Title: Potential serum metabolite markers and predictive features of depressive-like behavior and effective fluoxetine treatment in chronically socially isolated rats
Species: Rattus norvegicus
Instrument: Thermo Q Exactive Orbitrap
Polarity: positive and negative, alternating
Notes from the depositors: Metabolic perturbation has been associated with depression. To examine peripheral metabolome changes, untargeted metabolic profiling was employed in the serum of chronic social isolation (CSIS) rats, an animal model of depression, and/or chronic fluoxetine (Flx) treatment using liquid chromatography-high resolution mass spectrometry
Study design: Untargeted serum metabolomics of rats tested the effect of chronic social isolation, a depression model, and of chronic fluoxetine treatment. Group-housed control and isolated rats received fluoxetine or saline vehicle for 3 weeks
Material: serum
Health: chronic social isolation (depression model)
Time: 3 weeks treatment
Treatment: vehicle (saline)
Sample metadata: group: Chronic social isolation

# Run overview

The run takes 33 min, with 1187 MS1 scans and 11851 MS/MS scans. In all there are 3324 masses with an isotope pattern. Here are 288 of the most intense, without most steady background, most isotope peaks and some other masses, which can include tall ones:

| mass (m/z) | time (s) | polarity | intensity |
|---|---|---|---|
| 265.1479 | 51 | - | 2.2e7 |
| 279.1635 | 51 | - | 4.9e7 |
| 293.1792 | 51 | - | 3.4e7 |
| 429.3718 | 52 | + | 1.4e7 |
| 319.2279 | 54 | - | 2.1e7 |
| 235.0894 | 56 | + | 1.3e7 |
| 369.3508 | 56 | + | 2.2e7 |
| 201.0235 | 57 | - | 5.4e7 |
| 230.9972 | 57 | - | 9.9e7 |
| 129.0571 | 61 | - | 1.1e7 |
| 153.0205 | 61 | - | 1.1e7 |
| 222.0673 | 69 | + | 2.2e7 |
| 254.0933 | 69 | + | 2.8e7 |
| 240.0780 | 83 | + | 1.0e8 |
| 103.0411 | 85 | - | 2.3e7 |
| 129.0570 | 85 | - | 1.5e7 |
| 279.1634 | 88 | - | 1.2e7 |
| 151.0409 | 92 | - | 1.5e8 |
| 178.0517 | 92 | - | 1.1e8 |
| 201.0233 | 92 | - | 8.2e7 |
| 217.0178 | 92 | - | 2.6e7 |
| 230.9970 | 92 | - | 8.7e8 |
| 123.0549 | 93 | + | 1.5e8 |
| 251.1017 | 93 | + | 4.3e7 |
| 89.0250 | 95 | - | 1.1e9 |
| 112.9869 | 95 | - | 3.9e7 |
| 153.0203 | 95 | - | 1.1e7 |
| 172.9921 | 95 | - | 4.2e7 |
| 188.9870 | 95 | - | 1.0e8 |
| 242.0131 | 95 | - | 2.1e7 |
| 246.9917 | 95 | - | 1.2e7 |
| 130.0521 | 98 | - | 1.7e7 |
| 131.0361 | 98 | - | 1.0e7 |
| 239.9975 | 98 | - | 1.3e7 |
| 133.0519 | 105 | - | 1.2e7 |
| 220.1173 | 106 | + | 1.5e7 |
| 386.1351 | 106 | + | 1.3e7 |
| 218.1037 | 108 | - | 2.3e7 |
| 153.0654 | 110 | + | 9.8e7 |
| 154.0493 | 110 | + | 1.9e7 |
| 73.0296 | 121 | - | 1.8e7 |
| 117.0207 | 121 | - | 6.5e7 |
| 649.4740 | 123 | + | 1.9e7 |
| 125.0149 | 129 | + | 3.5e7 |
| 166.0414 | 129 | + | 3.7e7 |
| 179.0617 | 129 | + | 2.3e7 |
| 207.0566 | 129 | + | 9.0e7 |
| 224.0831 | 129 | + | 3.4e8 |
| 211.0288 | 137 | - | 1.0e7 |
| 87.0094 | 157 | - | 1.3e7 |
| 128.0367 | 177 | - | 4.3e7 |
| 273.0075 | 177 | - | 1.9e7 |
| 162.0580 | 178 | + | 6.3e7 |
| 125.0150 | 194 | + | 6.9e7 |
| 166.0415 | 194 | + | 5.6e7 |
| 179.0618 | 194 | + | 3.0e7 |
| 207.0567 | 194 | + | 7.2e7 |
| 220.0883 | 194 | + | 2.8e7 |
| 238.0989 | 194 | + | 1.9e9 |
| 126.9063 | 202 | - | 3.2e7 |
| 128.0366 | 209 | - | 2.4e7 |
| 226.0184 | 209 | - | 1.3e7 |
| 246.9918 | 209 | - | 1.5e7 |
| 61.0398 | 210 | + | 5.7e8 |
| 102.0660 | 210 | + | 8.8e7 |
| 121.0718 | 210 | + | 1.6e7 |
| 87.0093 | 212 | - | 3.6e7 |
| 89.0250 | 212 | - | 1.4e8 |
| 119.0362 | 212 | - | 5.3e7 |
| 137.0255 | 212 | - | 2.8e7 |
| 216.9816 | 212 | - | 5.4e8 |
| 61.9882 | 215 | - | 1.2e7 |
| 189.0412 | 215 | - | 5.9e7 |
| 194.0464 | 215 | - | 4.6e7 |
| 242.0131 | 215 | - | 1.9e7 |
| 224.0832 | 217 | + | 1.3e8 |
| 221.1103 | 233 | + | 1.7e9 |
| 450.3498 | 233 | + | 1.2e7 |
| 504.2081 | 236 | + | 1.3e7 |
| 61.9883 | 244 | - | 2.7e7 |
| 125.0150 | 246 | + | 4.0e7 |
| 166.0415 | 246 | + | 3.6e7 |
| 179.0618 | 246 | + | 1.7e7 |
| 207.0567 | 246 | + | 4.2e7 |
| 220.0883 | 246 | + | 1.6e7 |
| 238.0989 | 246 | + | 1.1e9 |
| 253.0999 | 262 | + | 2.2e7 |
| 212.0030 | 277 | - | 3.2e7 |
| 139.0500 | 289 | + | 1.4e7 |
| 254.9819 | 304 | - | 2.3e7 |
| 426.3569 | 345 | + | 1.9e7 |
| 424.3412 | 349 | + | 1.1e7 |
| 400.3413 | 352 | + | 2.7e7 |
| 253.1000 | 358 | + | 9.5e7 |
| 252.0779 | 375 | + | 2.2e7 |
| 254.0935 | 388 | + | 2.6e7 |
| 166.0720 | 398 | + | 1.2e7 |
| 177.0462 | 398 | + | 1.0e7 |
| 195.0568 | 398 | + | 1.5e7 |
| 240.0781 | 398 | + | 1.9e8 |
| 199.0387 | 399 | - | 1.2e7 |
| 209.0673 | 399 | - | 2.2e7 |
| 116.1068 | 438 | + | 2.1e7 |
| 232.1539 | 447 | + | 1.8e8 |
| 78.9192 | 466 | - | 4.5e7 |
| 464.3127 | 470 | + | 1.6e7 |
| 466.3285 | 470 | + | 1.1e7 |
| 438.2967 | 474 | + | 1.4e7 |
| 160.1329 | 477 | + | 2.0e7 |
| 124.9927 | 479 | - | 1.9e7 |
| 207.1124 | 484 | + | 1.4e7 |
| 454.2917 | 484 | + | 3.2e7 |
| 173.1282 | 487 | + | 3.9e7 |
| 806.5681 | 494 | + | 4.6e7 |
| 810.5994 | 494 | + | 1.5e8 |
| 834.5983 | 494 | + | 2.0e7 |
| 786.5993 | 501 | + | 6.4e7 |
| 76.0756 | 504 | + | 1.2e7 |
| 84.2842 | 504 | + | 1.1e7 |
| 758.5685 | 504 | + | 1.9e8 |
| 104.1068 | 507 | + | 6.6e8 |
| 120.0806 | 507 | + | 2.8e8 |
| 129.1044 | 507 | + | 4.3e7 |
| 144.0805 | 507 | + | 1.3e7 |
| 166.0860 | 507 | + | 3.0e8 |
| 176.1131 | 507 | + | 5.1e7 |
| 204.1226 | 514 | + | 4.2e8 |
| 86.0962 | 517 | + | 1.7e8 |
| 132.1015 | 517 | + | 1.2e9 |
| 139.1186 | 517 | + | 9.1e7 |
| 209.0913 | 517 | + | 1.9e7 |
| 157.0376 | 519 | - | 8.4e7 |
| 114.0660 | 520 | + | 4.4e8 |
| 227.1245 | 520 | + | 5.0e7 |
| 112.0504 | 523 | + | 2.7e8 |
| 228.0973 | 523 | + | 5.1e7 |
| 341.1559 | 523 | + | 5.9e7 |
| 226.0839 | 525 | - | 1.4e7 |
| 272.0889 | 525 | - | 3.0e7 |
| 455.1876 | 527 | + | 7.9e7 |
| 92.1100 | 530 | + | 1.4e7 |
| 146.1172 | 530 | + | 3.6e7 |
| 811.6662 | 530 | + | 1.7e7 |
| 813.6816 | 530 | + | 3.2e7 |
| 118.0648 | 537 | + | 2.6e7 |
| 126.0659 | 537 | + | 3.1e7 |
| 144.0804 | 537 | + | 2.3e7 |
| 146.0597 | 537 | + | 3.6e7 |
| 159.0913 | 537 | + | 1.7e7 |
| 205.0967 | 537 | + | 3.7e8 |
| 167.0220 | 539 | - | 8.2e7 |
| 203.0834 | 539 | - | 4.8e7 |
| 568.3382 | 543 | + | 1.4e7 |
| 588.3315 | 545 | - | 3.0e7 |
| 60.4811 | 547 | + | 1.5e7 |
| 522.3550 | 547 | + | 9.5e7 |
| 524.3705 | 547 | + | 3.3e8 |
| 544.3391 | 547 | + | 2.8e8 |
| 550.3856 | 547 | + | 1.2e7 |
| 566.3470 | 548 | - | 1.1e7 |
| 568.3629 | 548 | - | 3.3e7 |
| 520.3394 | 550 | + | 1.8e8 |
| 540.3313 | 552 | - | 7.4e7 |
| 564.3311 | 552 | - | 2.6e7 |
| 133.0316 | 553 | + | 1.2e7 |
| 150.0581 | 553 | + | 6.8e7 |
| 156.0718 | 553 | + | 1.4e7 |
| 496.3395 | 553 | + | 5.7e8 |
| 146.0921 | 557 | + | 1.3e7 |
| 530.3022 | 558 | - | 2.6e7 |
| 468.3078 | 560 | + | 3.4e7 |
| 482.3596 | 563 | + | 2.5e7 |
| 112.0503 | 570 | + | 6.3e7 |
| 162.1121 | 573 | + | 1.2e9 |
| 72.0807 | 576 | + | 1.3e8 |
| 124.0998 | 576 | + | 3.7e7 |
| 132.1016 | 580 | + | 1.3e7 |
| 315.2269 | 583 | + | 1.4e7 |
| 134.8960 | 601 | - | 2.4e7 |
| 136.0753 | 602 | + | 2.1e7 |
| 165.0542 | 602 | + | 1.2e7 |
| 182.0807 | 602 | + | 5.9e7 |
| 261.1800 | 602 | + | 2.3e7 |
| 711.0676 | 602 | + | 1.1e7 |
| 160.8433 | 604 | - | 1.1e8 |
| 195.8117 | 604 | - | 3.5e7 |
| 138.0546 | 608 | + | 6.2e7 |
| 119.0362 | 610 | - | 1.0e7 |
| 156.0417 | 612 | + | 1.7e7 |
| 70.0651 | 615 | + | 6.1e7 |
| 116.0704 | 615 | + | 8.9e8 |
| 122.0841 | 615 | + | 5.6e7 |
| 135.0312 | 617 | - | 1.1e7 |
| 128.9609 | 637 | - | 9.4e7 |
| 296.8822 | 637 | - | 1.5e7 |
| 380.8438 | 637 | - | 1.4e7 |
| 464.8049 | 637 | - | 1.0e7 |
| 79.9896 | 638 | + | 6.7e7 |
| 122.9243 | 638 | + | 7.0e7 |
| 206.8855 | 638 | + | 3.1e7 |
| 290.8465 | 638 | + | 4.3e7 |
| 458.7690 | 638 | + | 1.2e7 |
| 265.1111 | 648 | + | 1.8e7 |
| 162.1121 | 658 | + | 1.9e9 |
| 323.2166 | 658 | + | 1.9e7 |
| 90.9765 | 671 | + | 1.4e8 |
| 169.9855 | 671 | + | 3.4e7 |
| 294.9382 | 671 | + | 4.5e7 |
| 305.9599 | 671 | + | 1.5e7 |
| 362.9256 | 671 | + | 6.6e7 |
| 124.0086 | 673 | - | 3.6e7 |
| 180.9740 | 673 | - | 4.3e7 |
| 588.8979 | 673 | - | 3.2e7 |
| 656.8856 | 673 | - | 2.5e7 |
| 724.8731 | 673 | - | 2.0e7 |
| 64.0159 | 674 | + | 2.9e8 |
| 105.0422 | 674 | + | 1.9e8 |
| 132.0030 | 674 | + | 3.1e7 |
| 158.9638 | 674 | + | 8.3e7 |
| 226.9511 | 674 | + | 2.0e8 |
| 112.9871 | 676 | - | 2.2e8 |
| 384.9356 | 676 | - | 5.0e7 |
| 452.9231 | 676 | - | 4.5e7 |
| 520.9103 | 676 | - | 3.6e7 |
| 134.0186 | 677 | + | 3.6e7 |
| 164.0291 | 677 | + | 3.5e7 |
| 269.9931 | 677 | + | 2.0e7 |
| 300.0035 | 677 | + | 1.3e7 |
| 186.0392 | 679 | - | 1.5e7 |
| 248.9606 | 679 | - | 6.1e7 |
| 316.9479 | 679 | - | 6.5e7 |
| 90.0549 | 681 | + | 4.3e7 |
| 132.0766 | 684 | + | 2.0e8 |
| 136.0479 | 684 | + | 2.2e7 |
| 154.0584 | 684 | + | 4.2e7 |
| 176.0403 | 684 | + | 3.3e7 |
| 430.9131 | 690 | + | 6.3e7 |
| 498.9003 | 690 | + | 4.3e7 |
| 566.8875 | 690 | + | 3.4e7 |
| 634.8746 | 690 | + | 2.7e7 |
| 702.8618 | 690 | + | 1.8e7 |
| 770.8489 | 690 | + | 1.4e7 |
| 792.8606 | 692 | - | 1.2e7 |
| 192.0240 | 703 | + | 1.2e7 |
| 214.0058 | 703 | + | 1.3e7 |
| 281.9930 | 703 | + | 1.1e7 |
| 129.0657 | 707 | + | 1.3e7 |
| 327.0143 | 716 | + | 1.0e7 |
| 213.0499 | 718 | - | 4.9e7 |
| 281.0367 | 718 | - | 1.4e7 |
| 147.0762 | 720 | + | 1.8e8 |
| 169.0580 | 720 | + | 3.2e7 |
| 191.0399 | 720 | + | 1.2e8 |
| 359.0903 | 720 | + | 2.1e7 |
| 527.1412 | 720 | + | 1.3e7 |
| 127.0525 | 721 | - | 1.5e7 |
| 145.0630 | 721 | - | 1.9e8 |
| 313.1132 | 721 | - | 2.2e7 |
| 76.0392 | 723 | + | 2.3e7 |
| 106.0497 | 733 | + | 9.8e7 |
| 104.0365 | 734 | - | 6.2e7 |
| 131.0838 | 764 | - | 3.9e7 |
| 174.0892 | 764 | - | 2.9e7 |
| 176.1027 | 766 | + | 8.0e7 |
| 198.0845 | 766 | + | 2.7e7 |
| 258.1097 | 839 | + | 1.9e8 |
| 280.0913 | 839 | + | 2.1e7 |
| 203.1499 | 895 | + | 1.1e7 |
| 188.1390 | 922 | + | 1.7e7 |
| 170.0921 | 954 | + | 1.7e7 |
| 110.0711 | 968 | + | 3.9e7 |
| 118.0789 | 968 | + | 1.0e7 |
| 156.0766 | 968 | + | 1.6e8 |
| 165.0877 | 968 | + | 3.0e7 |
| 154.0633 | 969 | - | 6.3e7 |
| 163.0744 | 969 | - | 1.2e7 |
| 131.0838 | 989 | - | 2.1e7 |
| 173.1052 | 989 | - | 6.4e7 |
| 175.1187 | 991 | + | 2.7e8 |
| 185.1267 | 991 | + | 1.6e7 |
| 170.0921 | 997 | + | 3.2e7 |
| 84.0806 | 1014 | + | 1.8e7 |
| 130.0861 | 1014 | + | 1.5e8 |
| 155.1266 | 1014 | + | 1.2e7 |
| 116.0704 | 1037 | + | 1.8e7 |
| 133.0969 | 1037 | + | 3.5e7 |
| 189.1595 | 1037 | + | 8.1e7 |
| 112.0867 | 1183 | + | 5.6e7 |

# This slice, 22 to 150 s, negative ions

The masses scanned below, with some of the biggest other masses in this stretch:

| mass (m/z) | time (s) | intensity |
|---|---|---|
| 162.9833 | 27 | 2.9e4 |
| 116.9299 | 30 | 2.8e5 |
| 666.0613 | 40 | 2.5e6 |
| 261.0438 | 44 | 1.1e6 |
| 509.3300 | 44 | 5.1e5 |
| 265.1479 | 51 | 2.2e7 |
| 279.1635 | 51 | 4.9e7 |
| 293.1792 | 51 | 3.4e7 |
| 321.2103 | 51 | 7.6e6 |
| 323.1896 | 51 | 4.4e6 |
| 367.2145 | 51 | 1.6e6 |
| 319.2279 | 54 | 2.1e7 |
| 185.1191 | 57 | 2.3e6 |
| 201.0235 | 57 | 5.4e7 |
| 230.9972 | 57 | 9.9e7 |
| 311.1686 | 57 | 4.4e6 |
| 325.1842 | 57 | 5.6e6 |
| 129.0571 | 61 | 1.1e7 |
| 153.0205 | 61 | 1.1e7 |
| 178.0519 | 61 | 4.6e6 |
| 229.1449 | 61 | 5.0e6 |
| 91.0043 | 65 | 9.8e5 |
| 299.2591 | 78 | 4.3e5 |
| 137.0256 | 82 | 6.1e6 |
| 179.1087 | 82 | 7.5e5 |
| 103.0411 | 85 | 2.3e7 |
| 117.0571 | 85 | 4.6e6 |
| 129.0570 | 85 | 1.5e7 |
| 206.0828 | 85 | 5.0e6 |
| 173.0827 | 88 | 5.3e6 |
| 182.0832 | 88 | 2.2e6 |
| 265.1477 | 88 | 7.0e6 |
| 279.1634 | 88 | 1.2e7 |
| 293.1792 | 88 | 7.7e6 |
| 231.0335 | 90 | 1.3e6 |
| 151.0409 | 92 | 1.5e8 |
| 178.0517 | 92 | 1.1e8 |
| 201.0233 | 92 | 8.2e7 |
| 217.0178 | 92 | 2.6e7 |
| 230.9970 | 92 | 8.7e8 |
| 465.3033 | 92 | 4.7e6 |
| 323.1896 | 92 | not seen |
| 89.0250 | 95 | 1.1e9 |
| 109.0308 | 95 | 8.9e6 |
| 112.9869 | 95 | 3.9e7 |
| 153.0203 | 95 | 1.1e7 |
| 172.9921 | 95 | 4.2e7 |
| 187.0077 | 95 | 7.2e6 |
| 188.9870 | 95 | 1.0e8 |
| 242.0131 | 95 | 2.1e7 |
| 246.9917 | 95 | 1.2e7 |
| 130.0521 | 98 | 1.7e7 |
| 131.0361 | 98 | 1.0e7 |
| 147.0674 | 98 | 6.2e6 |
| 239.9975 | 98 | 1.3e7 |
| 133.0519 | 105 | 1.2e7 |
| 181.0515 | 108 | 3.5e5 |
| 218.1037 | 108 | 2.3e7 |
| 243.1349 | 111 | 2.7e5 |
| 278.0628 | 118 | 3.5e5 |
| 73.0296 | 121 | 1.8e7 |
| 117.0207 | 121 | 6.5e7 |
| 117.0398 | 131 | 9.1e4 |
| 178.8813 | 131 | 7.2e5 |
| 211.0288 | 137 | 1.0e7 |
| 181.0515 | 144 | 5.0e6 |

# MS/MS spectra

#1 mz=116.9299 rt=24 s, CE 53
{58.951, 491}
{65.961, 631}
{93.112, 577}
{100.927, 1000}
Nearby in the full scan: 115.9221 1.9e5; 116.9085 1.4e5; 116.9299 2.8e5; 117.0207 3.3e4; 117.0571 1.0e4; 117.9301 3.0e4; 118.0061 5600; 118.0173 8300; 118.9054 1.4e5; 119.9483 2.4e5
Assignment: Likely inorganic or metal-containing ion.

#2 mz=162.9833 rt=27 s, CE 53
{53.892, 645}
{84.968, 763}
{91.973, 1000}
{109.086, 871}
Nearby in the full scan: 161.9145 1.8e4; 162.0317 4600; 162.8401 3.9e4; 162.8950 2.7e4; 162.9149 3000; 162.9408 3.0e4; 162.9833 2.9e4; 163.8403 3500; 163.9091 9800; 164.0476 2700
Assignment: Likely inorganic or metal-containing ion. The spectrum may be mixed.

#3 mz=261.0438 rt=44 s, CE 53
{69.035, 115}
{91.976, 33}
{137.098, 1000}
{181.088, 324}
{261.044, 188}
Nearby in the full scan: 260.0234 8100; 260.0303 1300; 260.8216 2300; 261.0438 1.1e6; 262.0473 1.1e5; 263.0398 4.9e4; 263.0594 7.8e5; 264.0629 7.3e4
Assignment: Mass differences fit SO3 to 181.088.

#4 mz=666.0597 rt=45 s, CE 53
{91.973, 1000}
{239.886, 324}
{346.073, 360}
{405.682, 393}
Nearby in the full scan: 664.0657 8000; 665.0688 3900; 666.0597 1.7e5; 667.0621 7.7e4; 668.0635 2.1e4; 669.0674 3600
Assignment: Likely inorganic or metal-containing ion.

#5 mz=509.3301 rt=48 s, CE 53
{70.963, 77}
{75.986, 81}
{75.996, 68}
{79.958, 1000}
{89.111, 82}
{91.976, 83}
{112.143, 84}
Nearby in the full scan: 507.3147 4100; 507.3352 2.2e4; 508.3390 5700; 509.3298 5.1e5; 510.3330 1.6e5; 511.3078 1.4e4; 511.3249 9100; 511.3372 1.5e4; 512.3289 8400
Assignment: Likely formula C29H50O5S ([M-H]-, ion C29H49O5S-). Likely class: Prenol lipids. A better scan would help confirm this.
Candidates for C29H50O5S [M-H]-, with the chance of each: Cc1c(C)c2c(c(C)c1OS(=O)(=O)O)CCC(C)(CCCC(C)CCCC(C)CCCC(C)C)O2 (in silico): 0.15; other: 0.85

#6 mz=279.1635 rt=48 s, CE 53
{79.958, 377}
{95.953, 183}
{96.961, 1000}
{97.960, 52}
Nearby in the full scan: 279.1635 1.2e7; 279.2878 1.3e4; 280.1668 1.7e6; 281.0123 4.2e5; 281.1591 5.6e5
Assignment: Likely calcium adduct ion: CaC15H27O2-.

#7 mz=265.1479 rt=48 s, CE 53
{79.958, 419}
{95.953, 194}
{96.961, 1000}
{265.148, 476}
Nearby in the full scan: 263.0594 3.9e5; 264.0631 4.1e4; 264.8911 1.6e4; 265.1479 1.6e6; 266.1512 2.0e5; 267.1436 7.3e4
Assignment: [M-H]- of C12H26O4S; a weak lead is Dodecyl sulfate, CCCCCCCCCCCCOS(=O)(=O)O or something close to it.
Assigned peaks: m/z 96.961 HO4S-; m/z 265.148 precursor

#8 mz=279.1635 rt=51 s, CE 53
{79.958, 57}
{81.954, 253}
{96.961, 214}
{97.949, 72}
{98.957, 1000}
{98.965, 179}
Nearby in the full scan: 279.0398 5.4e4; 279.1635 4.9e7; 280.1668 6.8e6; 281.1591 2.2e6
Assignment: Likely inorganic or metal-containing ion.

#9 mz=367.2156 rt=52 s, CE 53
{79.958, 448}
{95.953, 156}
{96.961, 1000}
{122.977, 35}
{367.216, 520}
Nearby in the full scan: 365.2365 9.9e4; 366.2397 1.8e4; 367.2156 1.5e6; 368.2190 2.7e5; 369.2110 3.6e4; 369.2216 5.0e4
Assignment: Composition C17H35O6S-; not identified further.
Assigned peaks: m/z 96.961 HO4S-; m/z 367.216 precursor

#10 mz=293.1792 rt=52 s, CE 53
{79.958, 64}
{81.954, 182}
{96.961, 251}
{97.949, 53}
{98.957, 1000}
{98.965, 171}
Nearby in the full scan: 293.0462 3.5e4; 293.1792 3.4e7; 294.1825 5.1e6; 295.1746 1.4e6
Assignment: Composition C14H29O4S-; not identified further. A better scan would help confirm this. Much of the strong signal is not assigned to this ion.

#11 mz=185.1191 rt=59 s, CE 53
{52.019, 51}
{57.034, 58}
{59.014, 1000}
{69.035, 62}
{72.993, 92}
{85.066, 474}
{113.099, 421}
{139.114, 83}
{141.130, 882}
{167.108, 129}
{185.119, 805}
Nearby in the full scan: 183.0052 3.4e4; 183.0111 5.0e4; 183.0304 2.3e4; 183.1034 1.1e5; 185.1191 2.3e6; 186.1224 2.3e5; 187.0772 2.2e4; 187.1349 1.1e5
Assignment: Composition C10H17O3-; not identified further.
Assigned peaks: m/z 57.034 C3H5O-; m/z 59.014 C2H3O2-; m/z 69.035 C4H5O-; m/z 72.993 C2HO3-; m/z 85.066 C5H9O-; m/z 139.114 C9H15O-; m/z 141.130 C9H17O-; m/z 167.108 C10H15O2-; m/z 185.119 precursor

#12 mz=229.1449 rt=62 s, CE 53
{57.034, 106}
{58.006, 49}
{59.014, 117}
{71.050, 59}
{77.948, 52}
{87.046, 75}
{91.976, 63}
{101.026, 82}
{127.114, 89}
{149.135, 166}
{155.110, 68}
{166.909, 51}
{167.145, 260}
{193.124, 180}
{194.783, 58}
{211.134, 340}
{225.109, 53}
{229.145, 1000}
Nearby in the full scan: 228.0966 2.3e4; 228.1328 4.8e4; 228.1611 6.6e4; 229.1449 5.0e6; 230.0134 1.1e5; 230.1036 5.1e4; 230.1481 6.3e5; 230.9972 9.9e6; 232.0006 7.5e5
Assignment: Composition C12H21O4-; not identified further.
Assigned peaks: m/z 57.034 C3H5O-; m/z 59.014 C2H3O2-; m/z 71.050 C4H7O-; m/z 87.046 C4H7O2-; m/z 101.026 C4H5O3-; m/z 149.135 C11H17-; m/z 167.145 C11H19O-; m/z 193.124 C12H17O2-; m/z 211.134 C12H19O3-; m/z 229.145 precursor

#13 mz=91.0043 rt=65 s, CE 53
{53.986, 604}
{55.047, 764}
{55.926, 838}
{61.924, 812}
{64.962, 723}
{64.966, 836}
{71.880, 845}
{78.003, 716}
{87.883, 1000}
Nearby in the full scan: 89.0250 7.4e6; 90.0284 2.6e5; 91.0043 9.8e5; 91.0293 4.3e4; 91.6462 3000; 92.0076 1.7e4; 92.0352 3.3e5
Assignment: Likely inorganic or metal-containing ion.

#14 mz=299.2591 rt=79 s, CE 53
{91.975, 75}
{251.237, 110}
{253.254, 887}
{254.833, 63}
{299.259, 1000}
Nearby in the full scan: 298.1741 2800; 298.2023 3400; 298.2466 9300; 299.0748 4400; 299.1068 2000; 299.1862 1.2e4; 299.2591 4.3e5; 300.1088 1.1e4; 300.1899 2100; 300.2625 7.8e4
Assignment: Composition C18H35O3-; not identified further.
Assigned peaks: m/z 253.254 C17H33O-; m/z 299.259 precursor

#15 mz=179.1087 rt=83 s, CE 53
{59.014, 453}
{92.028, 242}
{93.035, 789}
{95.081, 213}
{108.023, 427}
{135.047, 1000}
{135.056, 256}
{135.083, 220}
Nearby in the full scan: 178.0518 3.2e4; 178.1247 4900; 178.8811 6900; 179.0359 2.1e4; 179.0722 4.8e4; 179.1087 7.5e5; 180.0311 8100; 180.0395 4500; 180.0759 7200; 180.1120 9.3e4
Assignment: Not annotated.

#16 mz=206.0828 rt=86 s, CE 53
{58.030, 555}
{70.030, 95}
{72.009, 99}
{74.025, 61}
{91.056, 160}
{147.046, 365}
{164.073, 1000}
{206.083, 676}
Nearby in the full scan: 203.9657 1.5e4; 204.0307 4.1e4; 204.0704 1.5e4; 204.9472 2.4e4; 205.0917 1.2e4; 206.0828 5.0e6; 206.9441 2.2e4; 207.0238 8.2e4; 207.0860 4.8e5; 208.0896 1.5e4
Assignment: Composition C11H12NO3-; not identified further.
Assigned peaks: m/z 58.030 C2H4NO-; m/z 70.030 C3H4NO-; m/z 72.009 C2H2NO2-; m/z 74.025 C2H4NO2-; m/z 91.056 C7H7-; m/z 147.046 C9H7O2-; m/z 164.073 C9H10NO2-; m/z 206.083 precursor

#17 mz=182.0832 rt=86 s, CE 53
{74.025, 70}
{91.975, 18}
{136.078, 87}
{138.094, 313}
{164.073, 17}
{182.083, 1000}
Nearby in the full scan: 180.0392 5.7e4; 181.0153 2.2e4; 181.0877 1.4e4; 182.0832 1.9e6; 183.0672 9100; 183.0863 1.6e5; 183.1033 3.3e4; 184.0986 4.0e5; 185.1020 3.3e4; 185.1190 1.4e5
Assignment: Composition C9H12NO3-; not identified further.
Assigned peaks: m/z 74.025 C2H4NO2-; m/z 136.078 C8H10NO-; m/z 138.094 C8H12NO-; m/z 164.073 C9H10NO2-; m/z 182.083 precursor

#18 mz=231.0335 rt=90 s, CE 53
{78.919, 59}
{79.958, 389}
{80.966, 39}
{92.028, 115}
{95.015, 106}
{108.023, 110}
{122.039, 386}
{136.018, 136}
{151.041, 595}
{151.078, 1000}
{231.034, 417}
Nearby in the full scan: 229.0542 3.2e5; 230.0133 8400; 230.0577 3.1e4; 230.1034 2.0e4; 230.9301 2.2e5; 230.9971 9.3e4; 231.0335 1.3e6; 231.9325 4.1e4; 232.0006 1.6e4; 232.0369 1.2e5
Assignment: Likely formula C9H12O5S ([M-H]-, ion C9H11O5S-). Likely class: Organic sulfuric acids and derivatives.
Assigned peaks: m/z 92.028 C6H4O-•; m/z 95.015 C5H3O2-; m/z 108.023 C6H4O2-•; m/z 136.018 C7H4O3-•; m/z 151.041 C8H7O3-; m/z 151.078 C9H11O2-; m/z 231.034 precursor

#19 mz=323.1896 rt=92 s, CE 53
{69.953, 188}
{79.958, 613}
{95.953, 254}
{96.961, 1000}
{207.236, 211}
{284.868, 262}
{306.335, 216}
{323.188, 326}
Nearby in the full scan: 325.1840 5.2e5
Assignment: [M-H]- of C15H32O5S; a weak lead is 2-tridecoxyethyl hydrogen sulfate, CCCCCCCCCCCCCOCCOS(=O)(=O)O or something close to it. Likely class: Organic sulfuric acids and derivatives.
Candidates for C15H32O5S [M-H]-, with the chance of each: 2-tridecoxyethyl hydrogen sulfate, CCCCCCCCCCCCCOCCOS(=O)(=O)O: 0.39; other: 0.61
Assigned peaks: m/z 96.961 HO4S-; m/z 323.188 precursor

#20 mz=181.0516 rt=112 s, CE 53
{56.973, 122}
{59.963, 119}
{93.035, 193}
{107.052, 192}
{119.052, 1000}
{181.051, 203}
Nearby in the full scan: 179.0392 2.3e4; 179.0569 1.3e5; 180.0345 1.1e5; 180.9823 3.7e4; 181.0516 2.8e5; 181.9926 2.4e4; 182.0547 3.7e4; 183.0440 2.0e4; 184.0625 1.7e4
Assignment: Mass differences fit C2H2O3 to 107.052.

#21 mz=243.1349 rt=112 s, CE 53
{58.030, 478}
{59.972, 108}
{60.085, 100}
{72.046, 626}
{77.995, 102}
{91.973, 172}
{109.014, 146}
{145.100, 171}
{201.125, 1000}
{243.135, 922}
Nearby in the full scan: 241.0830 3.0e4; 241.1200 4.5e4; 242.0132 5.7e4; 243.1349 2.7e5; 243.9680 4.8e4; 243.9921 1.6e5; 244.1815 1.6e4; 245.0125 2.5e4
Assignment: Likely formula C11H20N2O4 ([M-H]-, ion C11H19N2O4-).
Assigned peaks: m/z 58.030 C2H4NO-; m/z 72.046 C3H6NO-; m/z 201.125 C9H17N2O3-; m/z 243.135 precursor

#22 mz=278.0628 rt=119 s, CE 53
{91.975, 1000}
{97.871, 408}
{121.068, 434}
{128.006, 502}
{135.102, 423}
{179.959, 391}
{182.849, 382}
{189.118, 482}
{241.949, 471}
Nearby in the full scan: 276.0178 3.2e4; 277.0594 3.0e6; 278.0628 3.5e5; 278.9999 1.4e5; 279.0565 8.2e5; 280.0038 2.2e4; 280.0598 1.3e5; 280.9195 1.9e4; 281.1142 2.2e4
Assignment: Ion formula probably C7H17O9S-. What was isolated is the M+1 isotope of that ion.

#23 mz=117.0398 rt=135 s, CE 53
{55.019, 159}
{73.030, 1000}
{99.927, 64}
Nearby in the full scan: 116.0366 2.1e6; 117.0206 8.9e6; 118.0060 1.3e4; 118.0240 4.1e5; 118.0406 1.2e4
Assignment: Not annotated. The spectrum may be mixed.

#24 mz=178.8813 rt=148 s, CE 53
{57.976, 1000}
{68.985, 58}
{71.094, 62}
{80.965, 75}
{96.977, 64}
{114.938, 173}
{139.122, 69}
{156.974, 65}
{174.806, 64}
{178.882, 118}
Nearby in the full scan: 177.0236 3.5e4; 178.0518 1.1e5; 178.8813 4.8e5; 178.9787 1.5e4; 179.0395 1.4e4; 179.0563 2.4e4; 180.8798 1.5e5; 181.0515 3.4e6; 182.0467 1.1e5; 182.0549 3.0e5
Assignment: Likely inorganic or metal-containing ion.

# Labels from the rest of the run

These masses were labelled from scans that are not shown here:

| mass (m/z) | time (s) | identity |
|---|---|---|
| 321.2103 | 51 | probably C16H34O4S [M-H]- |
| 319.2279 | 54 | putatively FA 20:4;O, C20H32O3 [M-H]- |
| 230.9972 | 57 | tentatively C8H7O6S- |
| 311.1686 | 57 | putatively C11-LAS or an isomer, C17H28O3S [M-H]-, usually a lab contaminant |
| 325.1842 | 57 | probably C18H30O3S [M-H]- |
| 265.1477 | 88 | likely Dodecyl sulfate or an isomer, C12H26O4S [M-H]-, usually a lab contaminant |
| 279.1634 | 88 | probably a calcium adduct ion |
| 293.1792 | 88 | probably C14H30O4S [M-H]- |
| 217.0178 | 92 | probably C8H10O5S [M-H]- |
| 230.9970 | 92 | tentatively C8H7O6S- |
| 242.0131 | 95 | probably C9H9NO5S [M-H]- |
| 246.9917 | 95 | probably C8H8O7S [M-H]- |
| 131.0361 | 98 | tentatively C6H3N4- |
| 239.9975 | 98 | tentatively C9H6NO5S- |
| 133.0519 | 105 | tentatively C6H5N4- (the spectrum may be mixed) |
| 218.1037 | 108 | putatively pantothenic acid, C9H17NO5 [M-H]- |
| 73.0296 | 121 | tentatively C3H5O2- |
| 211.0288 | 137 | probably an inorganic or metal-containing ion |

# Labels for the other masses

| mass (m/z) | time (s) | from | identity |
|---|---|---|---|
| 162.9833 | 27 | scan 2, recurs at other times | probably an inorganic or metal-containing ion (perhaps background, or a peak's tail) |
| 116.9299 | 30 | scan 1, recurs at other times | probably an inorganic or metal-containing ion (perhaps background, or a peak's tail) |
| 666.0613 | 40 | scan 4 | probably an inorganic or metal-containing ion |
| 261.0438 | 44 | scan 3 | unknown |
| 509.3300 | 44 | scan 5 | probably C29H50O5S [M-H]- |
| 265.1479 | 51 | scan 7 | tentatively Dodecyl sulfate or an isomer, C12H26O4S [M-H]-, usually a lab contaminant |
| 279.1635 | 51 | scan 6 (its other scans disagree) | probably a calcium adduct ion |
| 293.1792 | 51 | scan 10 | probably C14H29O4S- (the spectrum may be mixed) |
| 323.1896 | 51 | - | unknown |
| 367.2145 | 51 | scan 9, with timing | probably [M+HCOO]- of the molecule that gives 321.2103 (C16H34O4S) |
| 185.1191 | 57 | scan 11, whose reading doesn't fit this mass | unknown |
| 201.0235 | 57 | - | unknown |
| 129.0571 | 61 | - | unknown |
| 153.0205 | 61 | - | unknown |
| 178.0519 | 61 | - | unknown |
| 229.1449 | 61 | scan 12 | C12H21O4- |
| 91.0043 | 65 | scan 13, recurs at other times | probably an inorganic or metal-containing ion (perhaps background, or a peak's tail) |
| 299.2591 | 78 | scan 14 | C18H35O3- |
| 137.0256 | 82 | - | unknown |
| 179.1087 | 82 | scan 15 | unknown |
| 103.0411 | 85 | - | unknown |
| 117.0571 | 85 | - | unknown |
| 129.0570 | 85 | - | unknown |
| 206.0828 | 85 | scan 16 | C11H12NO3- |
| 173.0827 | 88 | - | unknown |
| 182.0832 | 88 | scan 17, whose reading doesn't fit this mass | unknown |
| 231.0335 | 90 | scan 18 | probably C9H12O5S [M-H]- |
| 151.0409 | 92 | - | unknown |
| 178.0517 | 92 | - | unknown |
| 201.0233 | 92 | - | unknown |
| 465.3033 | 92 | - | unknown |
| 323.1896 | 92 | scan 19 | tentatively 2-tridecoxyethyl hydrogen sulfate or an isomer, C15H32O5S [M-H]- (not in the survey scan, so doubtful) |
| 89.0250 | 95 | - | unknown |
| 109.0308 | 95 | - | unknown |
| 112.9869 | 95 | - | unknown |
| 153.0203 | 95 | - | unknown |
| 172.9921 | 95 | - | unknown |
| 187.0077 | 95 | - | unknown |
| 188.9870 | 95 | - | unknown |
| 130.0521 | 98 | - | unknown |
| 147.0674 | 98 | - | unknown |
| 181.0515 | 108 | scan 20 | unknown |
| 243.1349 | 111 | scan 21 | probably C11H20N2O4 [M-H]- |
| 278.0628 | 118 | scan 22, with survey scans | probably an isotope peak of 277.0594 |
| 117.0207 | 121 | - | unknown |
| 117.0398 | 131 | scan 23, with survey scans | probably an isotope peak of 116.0366 |
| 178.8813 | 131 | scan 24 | probably an inorganic or metal-containing ion |
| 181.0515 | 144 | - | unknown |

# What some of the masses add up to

- At 51 s, 2 masses probably come from one molecule, C16H34O4S: 321.2103 [M-H]- and 367.2145 [M+HCOO]-.